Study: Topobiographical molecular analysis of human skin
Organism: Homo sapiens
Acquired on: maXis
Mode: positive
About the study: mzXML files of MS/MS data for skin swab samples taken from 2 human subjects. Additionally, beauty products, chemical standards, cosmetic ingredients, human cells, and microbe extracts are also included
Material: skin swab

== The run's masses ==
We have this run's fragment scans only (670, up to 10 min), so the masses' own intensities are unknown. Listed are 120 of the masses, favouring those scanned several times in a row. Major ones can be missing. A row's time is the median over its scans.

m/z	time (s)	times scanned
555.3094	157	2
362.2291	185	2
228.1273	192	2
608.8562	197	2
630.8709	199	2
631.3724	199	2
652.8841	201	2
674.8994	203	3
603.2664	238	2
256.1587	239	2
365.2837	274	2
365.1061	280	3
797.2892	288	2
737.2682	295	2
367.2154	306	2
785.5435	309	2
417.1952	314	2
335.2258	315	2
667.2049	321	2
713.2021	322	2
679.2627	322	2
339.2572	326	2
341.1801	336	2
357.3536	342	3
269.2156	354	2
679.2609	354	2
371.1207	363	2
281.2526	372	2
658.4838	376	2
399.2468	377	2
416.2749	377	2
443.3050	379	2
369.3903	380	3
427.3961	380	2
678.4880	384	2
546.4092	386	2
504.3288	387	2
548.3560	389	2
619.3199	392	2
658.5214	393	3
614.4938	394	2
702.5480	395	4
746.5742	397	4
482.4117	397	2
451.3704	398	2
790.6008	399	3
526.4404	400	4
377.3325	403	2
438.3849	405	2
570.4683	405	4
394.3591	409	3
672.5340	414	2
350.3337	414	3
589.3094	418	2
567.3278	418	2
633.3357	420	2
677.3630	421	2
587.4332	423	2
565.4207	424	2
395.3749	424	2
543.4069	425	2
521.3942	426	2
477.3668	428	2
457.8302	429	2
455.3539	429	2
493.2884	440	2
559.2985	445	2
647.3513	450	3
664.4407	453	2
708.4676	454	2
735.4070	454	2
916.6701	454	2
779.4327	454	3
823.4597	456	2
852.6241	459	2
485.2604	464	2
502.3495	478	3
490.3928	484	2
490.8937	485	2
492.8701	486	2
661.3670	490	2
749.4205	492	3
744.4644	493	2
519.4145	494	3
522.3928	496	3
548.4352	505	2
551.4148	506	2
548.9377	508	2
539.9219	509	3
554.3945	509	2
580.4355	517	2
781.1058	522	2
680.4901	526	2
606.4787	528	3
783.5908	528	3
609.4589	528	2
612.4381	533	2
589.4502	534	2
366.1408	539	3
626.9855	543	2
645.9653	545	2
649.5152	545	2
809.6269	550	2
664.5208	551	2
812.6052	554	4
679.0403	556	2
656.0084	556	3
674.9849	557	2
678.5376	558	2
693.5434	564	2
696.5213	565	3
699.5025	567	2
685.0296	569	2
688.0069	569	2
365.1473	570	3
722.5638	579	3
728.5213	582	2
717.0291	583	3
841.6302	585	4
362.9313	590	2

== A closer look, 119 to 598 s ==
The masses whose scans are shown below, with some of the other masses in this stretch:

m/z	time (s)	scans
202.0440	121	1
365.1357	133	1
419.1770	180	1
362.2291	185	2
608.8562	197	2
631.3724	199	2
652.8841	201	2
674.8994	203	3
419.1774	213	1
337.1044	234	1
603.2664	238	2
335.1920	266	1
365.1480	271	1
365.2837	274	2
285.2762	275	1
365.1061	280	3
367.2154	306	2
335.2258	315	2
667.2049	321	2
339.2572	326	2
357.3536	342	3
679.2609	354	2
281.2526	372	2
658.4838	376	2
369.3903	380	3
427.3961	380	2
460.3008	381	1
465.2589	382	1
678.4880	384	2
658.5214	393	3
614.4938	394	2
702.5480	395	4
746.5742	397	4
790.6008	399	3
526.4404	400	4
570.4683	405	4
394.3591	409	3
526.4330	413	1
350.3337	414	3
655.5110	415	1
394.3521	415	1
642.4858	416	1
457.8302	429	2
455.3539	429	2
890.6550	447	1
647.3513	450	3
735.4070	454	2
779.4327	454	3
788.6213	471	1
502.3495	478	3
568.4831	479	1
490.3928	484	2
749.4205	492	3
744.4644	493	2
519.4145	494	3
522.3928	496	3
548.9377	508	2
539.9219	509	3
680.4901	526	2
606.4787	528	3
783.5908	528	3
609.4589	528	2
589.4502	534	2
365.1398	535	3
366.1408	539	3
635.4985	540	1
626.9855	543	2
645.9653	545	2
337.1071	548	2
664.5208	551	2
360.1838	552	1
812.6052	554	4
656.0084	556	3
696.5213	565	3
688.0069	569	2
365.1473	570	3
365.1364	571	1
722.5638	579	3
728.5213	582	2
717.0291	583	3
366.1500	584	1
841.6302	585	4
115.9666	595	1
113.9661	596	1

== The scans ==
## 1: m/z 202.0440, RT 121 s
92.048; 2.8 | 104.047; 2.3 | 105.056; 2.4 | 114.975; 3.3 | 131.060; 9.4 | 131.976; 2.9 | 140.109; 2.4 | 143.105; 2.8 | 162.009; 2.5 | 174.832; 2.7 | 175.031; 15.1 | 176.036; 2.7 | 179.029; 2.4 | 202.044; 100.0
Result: [M+H]+ of C10H7N3S, probably Thiabendazole, c1ccc2[nH]c(-c3cscn3)nc2c1.
Peaks:
92.048 = C6H6N+
104.047 = C7H6N+ (C3H2N2S lost)
131.060 = C8H7N2+ (C2HNS lost)
175.031 = C9H7N2S+ (HCN lost)
202.044 = C10H8N3S+ (precursor)
Ranked candidates for C10H7N3S [M+H]+:
Thiabendazole, c1ccc2[nH]c(-c3cscn3)nc2c1 0.71
none of these 0.29

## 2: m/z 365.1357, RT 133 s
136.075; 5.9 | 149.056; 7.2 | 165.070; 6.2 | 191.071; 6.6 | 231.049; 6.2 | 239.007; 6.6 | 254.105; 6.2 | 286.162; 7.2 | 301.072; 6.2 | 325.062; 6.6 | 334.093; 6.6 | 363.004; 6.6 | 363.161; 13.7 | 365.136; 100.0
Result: Ion formula probably C20H22NaO5+. This ion alone may not settle the call.

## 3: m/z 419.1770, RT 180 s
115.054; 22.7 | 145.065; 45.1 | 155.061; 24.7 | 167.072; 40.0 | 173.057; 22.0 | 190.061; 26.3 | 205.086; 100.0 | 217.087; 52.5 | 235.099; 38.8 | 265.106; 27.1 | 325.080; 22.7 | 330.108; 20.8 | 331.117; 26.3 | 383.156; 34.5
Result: Likely metal adduct ion.

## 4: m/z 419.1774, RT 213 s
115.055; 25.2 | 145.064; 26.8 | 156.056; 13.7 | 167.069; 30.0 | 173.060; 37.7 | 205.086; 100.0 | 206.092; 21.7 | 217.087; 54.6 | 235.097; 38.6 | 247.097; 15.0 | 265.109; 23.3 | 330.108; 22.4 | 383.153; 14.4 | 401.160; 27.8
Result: Likely metal adduct ion.

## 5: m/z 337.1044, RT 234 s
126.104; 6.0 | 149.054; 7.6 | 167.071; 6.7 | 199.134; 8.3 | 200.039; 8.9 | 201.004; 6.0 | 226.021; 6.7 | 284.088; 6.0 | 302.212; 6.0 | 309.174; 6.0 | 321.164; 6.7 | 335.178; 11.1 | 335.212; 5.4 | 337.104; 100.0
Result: Ion formula probably C18H18NaO5+. This ion alone may not settle the call.

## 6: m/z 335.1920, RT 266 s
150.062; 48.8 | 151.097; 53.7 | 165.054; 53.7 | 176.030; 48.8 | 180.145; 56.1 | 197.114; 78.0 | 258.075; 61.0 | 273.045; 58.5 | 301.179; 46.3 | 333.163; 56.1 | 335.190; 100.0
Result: Ion formula probably C16H28N2NaO4+. This ion alone may not settle the call.
Peaks:
151.097 = C6H15O4+
165.054 = C9H9O3+
176.030 = C7H7NNaO3+
335.190 = C16H28N2NaO4+ (precursor)

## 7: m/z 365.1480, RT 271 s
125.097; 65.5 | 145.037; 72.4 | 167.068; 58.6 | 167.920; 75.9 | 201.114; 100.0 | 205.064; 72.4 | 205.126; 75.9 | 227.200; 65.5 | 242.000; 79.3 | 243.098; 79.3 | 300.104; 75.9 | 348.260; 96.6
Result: Ion formula probably C19H22N2NaO4+. This ion alone may not settle the call.
Peaks:
125.097 = C8H13O+
205.064 = C15H9O+

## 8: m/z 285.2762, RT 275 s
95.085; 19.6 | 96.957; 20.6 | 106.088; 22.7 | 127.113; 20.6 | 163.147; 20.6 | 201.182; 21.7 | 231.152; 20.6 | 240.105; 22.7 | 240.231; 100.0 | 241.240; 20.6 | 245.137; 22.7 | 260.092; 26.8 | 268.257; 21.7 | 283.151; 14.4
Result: Ion formula probably C18H37O2+. This scan alone may not settle the call. Some main peaks are unassigned, so the spectrum may be mixed.

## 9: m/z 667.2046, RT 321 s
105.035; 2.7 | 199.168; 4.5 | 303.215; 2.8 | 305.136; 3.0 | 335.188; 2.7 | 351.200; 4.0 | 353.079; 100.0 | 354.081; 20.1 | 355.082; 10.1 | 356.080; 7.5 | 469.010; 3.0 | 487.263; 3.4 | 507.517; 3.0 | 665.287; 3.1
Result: Ion formula probably C32H36NaO14+. This scan alone may not settle the call.
Peaks:
199.168 = C12H23O2+

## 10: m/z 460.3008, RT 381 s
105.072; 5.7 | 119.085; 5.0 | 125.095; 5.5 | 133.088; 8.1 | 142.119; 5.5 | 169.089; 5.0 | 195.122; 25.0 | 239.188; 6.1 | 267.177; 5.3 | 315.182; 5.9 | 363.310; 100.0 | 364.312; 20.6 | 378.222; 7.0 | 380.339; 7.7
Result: Ion formula probably C20H47NO8P+. This ion alone may not settle the call.
Peaks:
119.085 = C9H11+
125.095 = C8H13O+
195.122 = C8H19O5+
363.310 = C20H43O5+ (H4NO3P lost)

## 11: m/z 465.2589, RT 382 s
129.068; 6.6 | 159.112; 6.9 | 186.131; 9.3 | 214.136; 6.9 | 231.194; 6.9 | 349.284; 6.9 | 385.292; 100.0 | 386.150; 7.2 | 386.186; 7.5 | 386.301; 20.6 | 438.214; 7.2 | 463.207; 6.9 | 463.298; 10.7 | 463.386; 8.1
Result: Tentatively CCCCCCCCCCCCOCCOCCOCCOCCOP(=O)(O)O or a related isomer (C20H43O8P, [M+Na]+). This ion alone may not settle the call.
Peaks:
231.194 = C13H27O3+
385.292 = C20H42NaO5+ (HPO3 lost)

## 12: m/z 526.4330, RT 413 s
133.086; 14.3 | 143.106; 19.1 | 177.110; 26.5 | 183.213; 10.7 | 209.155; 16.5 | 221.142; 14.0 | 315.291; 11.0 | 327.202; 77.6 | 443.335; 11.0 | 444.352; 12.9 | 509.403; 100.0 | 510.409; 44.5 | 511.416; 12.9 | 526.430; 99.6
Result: Likely formula C27H56O8 ([M+NH4]+, ion C27H60NO8+). This scan alone may not settle the call.
Peaks:
143.106 = C8H15O2+
327.202 = C14H31O8+
509.403 = C27H57O8+ (NH3 lost)
526.430 = C27H60NO8+ (precursor)
Ranked candidates for C27H56O8 [M+NH4]+:
CCCCCCCCCCCCCOCCOCCOCCOCCOCCOCCOCCO 0.16
CC(C)CCCCCCCCCCOCCOCCOCCOCCOCCOCCOCCO 0.12
none of these 0.72

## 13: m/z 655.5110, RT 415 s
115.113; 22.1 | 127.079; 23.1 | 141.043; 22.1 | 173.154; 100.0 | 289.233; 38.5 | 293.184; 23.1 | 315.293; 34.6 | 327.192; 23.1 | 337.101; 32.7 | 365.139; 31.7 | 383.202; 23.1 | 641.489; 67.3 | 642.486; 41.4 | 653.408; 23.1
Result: Ion formula probably C36H72NaO8+. This scan alone may not settle the call. Some main peaks are unassigned, so the spectrum may be mixed.

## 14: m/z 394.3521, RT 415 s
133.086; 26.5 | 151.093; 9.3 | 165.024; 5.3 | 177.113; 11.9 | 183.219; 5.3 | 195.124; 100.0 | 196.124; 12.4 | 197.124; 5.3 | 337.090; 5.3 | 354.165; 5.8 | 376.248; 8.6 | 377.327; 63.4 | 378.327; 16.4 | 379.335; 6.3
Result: Ion formula probably C21H48NO5+.

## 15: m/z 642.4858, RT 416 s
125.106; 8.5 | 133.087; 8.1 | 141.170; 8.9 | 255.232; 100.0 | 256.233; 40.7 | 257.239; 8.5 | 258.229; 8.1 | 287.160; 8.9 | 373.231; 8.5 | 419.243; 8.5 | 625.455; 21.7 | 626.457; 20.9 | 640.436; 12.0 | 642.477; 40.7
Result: Ion formula probably C33H69O11+. What was isolated is the M+1 isotope of that ion.

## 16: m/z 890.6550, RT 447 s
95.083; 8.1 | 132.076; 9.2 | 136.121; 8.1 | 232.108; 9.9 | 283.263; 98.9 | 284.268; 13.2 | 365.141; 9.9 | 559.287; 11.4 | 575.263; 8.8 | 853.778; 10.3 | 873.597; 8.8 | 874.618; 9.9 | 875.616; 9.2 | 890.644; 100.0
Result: Ion formula probably C48H93NO11P+. This scan alone may not settle the call.
Peaks:
232.108 = C10H19NO3P+
283.263 = C18H35O2+
874.618 = C47H89NO11P+ (CH4 lost)
890.644 = C48H93NO11P+ (precursor)

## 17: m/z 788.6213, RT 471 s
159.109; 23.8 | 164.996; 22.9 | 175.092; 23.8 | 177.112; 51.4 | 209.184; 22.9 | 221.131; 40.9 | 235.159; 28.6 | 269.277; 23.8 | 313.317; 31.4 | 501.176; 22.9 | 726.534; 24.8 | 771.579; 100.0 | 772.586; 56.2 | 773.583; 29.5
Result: Tentatively the lipid PC 36:1 (C44H86NO8P, [M+H]+). This scan alone may not settle the call.
Peaks:
164.996 = C4H6O5P+
726.534 = C41H77NO7P+
771.579 = C44H84O8P+ (NH3 lost)
772.586 = C43H83NO8P+ (CH4 lost)

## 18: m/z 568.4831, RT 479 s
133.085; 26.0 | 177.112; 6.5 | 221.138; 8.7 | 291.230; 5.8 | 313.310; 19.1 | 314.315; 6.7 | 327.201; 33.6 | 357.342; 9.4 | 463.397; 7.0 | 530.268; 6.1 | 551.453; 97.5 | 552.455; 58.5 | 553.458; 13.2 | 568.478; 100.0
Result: Tentatively CCCCCCCCCCCCCCCCOCCOCCOCCOCCOCCOCCOCCO or a related isomer (C30H62O8, [M+NH4]+). Likely class: Organooxygen compounds.
Peaks:
291.230 = C19H31O2+
327.201 = C14H31O8+
463.397 = C26H55O6+
551.453 = C30H63O8+ (NH3 lost)
568.478 = C30H66NO8+ (precursor)

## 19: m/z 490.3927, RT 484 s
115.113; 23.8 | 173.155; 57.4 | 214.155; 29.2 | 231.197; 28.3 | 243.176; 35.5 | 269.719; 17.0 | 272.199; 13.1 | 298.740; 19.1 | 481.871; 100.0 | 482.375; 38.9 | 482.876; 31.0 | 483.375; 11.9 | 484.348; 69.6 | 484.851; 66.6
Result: Ion formula probably C30H52NO4+. This scan alone may not settle the call. Some main peaks are unassigned, so the spectrum may be mixed.

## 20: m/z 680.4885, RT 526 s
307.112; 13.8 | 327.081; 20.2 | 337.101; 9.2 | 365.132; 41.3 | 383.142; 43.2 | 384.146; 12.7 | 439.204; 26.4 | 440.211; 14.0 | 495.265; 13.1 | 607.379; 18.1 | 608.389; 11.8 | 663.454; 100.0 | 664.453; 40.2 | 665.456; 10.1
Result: Ion formula probably C42H67NO4P+.
Peaks:
307.112 = C23H15O+
383.142 = C22H24O4P+
439.204 = C26H32O4P+
495.265 = C30H40O4P+
608.389 = C37H55NO4P+ (C5H12 lost)
663.454 = C42H64O4P+ (NH3 lost)
664.453 = C41H63NO4P+ (CH4 lost)

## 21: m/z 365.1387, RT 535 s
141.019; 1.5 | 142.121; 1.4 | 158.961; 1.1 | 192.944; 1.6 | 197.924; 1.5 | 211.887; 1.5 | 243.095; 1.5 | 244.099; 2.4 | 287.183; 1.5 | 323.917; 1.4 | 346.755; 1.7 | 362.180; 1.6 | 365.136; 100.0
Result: Ion formula probably C20H22NaO5+. This scan alone may not settle the call.

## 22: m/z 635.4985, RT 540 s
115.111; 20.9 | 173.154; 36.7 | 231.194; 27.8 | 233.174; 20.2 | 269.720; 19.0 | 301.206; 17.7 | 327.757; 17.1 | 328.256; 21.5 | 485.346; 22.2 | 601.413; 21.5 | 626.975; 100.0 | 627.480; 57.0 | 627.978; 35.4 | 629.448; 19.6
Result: Ion formula probably C37H67N2O6+. This ion alone may not settle the call.

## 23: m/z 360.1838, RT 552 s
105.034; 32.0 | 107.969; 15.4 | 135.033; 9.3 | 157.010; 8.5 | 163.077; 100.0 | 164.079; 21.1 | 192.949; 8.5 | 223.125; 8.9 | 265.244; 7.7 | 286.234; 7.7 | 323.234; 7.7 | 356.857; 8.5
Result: The ion is C20H26NO5+. This scan alone may not settle the call.

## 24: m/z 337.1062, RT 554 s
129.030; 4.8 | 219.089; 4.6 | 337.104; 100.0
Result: [M+Na]+ of C18H18O5, probably Diethylene glycol dibenzoate, O=C(OCCOCCOC(=O)c1ccccc1)c1ccccc1. Likely class: Benzene and substituted derivatives. This ion alone may not settle the call.
Peaks:
129.030 = C7H6NaO+
337.104 = C18H18NaO5+ (precursor)

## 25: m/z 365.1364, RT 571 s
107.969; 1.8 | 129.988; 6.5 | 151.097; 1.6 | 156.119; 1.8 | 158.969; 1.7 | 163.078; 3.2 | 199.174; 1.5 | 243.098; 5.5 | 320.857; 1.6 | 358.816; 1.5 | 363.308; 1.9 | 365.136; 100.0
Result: Ion formula probably C20H22NaO5+.
Peaks:
151.097 = C6H15O4+
365.136 = C20H22NaO5+ (precursor)

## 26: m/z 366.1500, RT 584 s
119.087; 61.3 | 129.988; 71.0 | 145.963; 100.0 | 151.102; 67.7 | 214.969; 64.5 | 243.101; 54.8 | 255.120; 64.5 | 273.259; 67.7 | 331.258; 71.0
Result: Ion formula probably C16H25NNaO7+. This ion alone may not settle the call.

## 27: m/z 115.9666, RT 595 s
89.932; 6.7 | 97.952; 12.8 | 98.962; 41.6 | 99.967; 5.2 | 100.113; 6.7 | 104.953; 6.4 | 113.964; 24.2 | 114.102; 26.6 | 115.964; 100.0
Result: Likely inorganic or metal-containing ion.

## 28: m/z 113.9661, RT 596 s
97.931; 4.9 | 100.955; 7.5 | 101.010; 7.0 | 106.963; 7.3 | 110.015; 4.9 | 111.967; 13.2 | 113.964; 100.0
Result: Likely inorganic or metal-containing ion.

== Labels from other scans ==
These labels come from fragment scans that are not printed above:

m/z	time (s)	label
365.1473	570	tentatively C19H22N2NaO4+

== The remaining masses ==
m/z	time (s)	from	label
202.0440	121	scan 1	likely Thiabendazole, C10H7N3S [M+H]+
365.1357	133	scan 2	tentatively C20H22NaO5+
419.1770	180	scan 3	probably a metal adduct ion
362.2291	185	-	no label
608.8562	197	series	likely an ethoxylated polymer, in a series 44.026 Da apart in neutral mass
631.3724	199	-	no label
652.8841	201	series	likely an ethoxylated polymer, in a series 44.026 Da apart in neutral mass
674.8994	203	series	likely an ethoxylated polymer, in a series 44.026 Da apart in neutral mass
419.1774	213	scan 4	probably a metal adduct ion
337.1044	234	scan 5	tentatively C18H18NaO5+
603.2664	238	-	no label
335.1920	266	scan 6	tentatively C16H28N2NaO4+
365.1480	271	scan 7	tentatively C19H22N2NaO4+
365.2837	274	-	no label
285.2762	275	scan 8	tentatively C18H37O2+ (the spectrum may be mixed)
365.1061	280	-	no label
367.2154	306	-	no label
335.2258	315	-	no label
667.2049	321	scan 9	tentatively C32H36NaO14+
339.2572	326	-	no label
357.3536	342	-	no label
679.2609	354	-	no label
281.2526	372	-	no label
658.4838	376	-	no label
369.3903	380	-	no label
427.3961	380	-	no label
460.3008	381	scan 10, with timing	probably [M+NH4]+ of the molecule that gives 465.2589 (tentatively CCCCCCCCCCCCOCCOCCOCCOCCOP(=O)(O)O or an isomer), usually a lab contaminant
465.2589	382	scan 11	tentatively CCCCCCCCCCCCOCCOCCOCCOCCOP(=O)(O)O or an isomer, C20H43O8P [M+Na]+, usually a lab contaminant
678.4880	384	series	likely an ethoxylated polymer, in a series 44.026 Da apart in neutral mass
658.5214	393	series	likely an ethoxylated polymer, in a series 44.026 Da apart in neutral mass
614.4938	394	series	likely an ethoxylated polymer, in a series 44.026 Da apart in neutral mass
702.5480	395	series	likely an ethoxylated polymer, in a series 44.026 Da apart in neutral mass
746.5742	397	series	likely an ethoxylated polymer, in a series 44.026 Da apart in neutral mass
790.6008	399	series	likely an ethoxylated polymer, in a series 44.026 Da apart in neutral mass
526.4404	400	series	likely an ethoxylated polymer, in a series 44.026 Da apart in neutral mass
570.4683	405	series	likely an ethoxylated polymer, in a series 44.026 Da apart in neutral mass
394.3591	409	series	likely an ethoxylated polymer, in a series 44.026 Da apart in neutral mass
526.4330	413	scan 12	probably C27H56O8 [M+NH4]+
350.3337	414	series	likely an ethoxylated polymer, in a series 44.026 Da apart in neutral mass
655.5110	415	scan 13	tentatively C36H72NaO8+ (the spectrum may be mixed)
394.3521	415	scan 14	tentatively C21H48NO5+
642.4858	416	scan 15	perhaps an isotope peak of C33H69O11+
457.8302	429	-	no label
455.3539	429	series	likely an ethoxylated polymer, in a series 44.026 Da apart in neutral mass
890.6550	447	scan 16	tentatively C48H93NO11P+
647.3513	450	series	likely an ethoxylated polymer, in a series 44.026 Da apart in neutral mass
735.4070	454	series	likely an ethoxylated polymer, in a series 44.026 Da apart in neutral mass
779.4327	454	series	likely an ethoxylated polymer, in a series 44.026 Da apart in neutral mass
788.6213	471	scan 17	tentatively PC 36:1, C44H86NO8P [M+H]+
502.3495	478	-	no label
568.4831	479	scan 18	tentatively CCCCCCCCCCCCCCCCOCCOCCOCCOCCOCCOCCOCCO or an isomer, C30H62O8 [M+NH4]+, usually a lab contaminant
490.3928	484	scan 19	tentatively C30H52NO4+ (the spectrum may be mixed)
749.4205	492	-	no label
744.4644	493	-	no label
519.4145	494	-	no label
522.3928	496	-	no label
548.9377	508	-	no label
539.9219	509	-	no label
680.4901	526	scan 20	tentatively C42H67NO4P+
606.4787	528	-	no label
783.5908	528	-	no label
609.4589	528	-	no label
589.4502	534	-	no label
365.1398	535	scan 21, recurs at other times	tentatively C20H22NaO5+ (perhaps background, or a peak's tail)
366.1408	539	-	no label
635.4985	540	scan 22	tentatively C37H67N2O6+
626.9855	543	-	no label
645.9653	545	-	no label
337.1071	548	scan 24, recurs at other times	likely Diethylene glycol dibenzoate, C18H18O5 [M+Na]+, usually a lab contaminant (perhaps background, or a peak's tail)
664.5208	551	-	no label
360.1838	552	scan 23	probably C20H26NO5+
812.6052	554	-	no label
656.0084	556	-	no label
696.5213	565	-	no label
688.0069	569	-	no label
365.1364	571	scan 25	tentatively C20H22NaO5+
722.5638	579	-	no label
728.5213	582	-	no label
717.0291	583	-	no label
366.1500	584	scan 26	tentatively C16H25NNaO7+
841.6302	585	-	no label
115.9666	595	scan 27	probably an inorganic or metal-containing ion
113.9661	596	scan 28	probably an inorganic or metal-containing ion

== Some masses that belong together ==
- At 382 s, 2 masses probably come from one molecule, tentatively CCCCCCCCCCCCOCCOCCOCCOCCOP(=O)(O)O or an isomer (C20H43O8P), usually a lab contaminant: 465.2589 [M+Na]+ and 460.3008 [M+NH4]+.